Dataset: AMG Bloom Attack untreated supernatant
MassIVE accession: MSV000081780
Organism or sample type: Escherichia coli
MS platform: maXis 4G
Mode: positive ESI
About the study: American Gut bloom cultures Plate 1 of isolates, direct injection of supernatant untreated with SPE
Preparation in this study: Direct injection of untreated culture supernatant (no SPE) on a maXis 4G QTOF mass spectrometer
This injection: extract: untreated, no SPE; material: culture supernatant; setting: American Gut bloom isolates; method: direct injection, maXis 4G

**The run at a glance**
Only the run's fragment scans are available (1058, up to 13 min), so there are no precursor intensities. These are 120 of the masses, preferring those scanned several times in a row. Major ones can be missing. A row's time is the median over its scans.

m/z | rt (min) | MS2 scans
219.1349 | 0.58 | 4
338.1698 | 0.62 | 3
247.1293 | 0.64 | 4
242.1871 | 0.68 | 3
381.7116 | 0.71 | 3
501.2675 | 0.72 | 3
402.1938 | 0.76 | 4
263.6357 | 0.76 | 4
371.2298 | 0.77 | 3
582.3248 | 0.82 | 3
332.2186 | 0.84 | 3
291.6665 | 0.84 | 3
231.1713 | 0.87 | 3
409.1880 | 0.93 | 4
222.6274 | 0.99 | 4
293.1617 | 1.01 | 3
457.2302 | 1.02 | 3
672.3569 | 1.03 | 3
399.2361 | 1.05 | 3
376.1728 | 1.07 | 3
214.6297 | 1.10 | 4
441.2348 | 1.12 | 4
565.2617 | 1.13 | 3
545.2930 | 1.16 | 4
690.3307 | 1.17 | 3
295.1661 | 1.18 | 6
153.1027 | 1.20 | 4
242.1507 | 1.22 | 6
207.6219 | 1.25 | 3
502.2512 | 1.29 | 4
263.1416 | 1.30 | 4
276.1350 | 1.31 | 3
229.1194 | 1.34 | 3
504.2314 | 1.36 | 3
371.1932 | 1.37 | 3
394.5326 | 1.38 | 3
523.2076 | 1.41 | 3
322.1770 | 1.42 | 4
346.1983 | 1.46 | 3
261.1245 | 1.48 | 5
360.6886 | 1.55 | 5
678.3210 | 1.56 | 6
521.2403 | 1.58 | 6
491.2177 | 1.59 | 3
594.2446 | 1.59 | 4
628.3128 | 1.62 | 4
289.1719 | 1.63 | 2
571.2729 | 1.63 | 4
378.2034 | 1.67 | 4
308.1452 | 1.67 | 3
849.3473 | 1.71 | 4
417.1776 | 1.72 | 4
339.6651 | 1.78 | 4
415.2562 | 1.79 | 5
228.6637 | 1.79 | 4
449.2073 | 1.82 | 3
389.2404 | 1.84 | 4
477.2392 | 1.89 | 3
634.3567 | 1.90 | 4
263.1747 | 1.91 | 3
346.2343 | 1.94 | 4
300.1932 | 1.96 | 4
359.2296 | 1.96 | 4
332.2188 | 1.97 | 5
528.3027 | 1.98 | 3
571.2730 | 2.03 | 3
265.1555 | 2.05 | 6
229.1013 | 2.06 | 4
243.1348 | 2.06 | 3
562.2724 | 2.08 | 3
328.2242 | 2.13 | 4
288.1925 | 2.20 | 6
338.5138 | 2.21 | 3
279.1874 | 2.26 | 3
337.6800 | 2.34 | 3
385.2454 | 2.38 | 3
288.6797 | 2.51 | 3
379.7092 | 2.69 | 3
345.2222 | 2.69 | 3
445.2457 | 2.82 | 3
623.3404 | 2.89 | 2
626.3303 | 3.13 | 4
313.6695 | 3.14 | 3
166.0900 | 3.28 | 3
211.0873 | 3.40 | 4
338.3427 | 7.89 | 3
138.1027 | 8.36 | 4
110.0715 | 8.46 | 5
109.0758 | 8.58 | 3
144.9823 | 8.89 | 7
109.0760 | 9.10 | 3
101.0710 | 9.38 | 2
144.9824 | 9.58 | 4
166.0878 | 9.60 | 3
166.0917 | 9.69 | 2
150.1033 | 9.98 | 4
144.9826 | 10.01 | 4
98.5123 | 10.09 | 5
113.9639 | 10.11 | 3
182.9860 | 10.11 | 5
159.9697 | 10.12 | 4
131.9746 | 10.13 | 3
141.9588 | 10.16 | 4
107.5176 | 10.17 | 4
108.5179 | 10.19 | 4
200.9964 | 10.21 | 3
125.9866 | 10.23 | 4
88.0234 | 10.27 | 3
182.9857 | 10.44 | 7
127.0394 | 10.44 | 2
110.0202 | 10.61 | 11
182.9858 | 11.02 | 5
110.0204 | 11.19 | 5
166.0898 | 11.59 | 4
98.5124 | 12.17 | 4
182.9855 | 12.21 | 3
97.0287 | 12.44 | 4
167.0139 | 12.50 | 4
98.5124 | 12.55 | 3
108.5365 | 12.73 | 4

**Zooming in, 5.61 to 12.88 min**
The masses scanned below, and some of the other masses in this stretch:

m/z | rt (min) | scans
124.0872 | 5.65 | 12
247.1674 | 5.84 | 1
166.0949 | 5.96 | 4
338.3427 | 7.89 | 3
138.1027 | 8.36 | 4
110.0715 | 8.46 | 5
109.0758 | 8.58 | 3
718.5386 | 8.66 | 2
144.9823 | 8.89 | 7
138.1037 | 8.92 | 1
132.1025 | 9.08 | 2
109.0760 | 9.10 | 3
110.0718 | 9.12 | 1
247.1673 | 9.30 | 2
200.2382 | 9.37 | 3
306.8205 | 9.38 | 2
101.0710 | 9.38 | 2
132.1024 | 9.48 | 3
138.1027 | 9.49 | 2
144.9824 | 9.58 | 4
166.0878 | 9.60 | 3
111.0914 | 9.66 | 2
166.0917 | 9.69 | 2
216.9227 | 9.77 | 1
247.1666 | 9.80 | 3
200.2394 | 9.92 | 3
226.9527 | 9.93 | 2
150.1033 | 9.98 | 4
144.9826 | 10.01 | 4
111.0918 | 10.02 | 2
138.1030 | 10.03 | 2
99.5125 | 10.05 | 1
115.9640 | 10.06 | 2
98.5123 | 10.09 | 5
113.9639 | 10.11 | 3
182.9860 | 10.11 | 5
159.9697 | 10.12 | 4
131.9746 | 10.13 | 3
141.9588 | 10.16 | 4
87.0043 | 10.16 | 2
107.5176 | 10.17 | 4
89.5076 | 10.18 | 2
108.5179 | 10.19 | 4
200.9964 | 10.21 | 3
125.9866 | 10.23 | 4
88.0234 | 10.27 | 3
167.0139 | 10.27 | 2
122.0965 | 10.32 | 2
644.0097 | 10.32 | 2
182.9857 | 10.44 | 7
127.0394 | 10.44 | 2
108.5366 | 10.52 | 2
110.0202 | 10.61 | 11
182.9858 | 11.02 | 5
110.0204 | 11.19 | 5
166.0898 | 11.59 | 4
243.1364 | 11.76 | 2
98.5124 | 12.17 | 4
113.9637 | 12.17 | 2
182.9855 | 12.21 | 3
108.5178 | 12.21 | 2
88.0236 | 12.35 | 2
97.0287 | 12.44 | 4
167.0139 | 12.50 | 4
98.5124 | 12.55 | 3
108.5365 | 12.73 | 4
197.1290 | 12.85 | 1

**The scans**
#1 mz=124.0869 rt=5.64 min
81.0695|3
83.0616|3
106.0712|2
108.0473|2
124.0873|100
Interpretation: Ion formula C6H10N3+; adduct and structure open.

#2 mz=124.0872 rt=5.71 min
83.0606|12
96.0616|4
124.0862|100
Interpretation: Ion formula C6H10N3+; adduct and structure open. A better scan would help confirm this. (p = 0.95).
Peaks:
124.0862 = C6H10N3+ precursor
83.0606 = C4H7N2+ loss of C2H3N

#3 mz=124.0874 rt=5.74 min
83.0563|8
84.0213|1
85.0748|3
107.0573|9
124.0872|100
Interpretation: Ion C6H10N3+, likely [M+H]+ of C6H9N3; structure open.

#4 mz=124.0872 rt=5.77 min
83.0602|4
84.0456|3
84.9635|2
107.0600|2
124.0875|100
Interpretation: Tentative composition C6H10N3+. (p = 0.60).
Peaks:
124.0875 = C6H10N3+ precursor
107.0600 = C6H7N2+ loss of NH3
83.0602 = C4H7N2+ loss of C2H3N

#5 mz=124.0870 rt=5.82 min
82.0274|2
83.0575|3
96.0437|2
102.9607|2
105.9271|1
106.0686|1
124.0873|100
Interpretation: Tentative composition C6H10N3+.

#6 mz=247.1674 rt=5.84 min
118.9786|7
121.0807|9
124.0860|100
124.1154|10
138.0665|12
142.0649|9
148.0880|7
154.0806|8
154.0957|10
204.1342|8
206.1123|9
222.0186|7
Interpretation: Tentative composition C12H19N6+. Another ion of the same compound would help confirm this.

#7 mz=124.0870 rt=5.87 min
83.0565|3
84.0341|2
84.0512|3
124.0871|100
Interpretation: Ion C6H10N3+, likely [M+H]+ of C6H9N3; structure open.

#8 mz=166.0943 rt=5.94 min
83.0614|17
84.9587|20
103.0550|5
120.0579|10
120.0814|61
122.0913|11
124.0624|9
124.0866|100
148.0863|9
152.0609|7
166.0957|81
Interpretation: By mass alone: 124.0866 C6H10N3+, 83.0614 C4H7N2+.

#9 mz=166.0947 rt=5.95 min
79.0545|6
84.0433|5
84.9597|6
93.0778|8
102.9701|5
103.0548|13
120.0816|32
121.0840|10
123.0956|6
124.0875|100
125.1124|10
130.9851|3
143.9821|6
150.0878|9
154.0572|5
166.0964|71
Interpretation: Unassigned.

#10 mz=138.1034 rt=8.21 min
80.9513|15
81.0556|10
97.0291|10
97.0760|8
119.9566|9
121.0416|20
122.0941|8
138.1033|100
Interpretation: Tentative composition C7H12N3+. A better scan would help confirm this.

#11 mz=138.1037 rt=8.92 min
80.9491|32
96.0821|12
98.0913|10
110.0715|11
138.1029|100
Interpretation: Tentative composition C7H12N3+. A better scan would help confirm this.

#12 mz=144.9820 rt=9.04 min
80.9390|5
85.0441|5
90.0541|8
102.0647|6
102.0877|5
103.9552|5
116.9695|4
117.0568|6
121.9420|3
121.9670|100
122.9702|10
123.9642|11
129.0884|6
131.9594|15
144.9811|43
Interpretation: Likely inorganic or metal-containing ion. (p = 0.80)

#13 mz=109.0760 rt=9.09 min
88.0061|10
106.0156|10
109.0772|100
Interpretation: Tentative composition C6H9N2+. A better scan would help confirm this.

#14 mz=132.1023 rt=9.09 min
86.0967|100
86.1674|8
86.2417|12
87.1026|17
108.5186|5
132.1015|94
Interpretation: Ion C6H14NO2+, likely [M+H]+ of C6H13NO2; structure open. (p = 0.99). Likely class: Carboxylic acids and derivatives.
Chance of each structure for C6H13NO2 [M+H]+:
Leucine, CC(C)CC(N)C(=O)O: 28%
Isoleucine, CCC(C)C(N)C(=O)O: 8%
not listed: 64%
Peaks:
132.1015 = C6H14NO2+ precursor
86.0967 = C5H12N+ loss of CH2O2

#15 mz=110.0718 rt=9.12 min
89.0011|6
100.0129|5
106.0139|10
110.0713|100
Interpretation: Tentative composition C5H8N3+.

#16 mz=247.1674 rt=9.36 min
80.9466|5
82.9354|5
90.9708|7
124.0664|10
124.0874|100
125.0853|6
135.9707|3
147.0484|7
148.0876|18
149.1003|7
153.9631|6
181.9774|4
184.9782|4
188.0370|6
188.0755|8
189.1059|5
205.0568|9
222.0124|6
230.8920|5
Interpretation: Tentative composition C12H19N6+. A better scan would help confirm this. (p = 0.90).
Peaks:
148.0876 = C8H10N3+ loss of C4H9N3
124.0874 = C6H10N3+

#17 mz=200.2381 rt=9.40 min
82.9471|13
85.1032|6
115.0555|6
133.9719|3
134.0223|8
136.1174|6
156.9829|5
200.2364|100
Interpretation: Tentative composition C13H30N+.

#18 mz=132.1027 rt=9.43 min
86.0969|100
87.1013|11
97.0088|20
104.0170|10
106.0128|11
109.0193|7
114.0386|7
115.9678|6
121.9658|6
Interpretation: Tentatively Leucine, CC(C)CC(N)C(=O)O or a related isomer (C6H13NO2, [M+H]+). (p = 0.51). Likely class: Carboxylic acids and derivatives.
Peaks:
86.0969 = C5H12N+ loss of CH2O2

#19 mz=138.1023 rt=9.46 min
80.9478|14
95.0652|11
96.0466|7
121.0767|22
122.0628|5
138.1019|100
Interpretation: Ion C7H12N3+, likely [M+H]+ of C7H11N3; structure open.

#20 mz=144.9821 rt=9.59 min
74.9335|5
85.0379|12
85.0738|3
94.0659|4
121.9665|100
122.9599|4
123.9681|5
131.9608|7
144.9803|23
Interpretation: Likely inorganic or metal-containing ion. (p = 0.80)

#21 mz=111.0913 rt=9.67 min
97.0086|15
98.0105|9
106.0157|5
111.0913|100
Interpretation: Tentative composition C6H11N2+. A better scan would help confirm this.

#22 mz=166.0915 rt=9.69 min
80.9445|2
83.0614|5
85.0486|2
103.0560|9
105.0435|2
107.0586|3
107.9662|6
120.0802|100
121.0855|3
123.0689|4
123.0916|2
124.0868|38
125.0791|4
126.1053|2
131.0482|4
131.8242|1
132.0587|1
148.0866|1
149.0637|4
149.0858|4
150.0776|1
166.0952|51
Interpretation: Unassigned.

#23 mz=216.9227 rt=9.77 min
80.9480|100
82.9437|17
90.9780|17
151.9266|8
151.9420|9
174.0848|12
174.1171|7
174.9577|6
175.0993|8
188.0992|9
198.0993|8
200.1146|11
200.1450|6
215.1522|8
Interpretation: Likely salt cluster ion: C2O2ClF3Na3+. (p = 0.97)

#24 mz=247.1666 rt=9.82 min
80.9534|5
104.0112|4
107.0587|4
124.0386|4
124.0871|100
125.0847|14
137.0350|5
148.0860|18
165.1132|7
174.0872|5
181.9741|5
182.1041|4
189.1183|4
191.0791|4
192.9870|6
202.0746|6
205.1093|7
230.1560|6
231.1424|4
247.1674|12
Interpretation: Tentative composition C12H19N6+. A better scan would help confirm this. (p = 0.89).
Peaks:
247.1674 = C12H19N6+ precursor
165.1132 = C8H13N4+ loss of C4H6N2
124.0871 = C6H10N3+

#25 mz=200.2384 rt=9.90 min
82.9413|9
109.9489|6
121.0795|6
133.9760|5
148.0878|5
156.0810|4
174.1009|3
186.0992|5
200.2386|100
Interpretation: Tentative composition C13H30N+.

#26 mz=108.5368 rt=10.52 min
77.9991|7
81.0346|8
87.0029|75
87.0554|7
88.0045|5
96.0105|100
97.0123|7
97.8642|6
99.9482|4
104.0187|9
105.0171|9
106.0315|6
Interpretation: No annotation.

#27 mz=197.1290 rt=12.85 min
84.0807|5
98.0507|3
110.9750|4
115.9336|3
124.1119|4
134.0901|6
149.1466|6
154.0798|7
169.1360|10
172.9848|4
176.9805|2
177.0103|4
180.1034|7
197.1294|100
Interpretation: Tentative composition C10H17N2O2+.

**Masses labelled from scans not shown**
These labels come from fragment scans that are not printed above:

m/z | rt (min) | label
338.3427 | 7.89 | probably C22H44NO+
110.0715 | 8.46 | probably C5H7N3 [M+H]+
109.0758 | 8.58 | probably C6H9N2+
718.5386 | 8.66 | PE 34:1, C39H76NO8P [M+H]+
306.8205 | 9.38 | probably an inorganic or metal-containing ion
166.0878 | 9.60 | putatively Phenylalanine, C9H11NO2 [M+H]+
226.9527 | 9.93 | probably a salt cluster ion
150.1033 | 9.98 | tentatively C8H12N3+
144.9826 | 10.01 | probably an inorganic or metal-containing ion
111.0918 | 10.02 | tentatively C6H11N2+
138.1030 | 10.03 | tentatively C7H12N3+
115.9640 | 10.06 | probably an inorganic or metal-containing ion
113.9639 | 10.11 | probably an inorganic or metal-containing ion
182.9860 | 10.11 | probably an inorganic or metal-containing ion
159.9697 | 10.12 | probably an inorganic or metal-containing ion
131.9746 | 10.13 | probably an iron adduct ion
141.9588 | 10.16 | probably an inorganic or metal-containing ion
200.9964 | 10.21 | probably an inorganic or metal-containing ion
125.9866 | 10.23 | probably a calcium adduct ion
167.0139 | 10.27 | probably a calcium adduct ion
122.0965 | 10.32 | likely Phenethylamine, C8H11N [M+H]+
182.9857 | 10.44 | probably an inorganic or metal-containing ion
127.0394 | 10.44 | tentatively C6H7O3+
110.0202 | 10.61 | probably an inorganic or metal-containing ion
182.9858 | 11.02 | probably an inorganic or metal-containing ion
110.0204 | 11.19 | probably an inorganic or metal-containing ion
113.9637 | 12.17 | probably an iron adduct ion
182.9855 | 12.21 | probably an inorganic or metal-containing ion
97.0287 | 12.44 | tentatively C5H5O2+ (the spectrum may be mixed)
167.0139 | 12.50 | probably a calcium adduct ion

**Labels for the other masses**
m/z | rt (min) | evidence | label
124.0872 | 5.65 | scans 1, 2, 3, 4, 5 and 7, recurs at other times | probably C6H9N3 [M+H]+ (perhaps background, or a peak's tail)
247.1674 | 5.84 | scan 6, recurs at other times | tentatively C12H19N6+ (perhaps background, or a peak's tail)
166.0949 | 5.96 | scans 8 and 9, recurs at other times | not assigned (perhaps background, or a peak's tail)
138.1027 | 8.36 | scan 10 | tentatively C7H12N3+
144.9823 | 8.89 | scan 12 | probably an inorganic or metal-containing ion
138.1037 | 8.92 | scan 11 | tentatively C7H12N3+
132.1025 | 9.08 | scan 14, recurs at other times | probably C6H13NO2 [M+H]+ (perhaps background, or a peak's tail)
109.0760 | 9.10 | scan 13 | tentatively C6H9N2+
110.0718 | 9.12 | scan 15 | tentatively C5H8N3+
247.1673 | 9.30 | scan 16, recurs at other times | tentatively C12H19N6+ (perhaps background, or a peak's tail)
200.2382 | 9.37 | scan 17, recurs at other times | tentatively C13H30N+ (perhaps background, or a peak's tail)
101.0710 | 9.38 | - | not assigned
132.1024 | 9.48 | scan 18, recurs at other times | tentatively Leucine or an isomer, C6H13NO2 [M+H]+ (perhaps background, or a peak's tail)
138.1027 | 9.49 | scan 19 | probably C7H11N3 [M+H]+
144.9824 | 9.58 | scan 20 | probably an inorganic or metal-containing ion
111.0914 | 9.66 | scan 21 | tentatively C6H11N2+
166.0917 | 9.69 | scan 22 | not assigned
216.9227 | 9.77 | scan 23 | probably a salt cluster ion
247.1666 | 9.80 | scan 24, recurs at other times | tentatively C12H19N6+ (perhaps background, or a peak's tail)
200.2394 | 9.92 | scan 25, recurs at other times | tentatively C13H30N+ (perhaps background, or a peak's tail)
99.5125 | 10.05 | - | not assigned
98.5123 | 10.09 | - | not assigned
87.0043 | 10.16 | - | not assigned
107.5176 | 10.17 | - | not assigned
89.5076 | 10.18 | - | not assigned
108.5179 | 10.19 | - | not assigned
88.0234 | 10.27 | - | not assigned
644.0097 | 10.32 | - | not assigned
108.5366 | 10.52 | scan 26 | not assigned
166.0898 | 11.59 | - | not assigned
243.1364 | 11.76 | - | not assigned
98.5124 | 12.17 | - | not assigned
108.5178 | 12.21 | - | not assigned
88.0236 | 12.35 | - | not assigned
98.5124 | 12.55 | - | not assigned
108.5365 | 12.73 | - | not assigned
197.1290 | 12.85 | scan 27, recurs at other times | tentatively C10H17N2O2+ (perhaps background, or a peak's tail)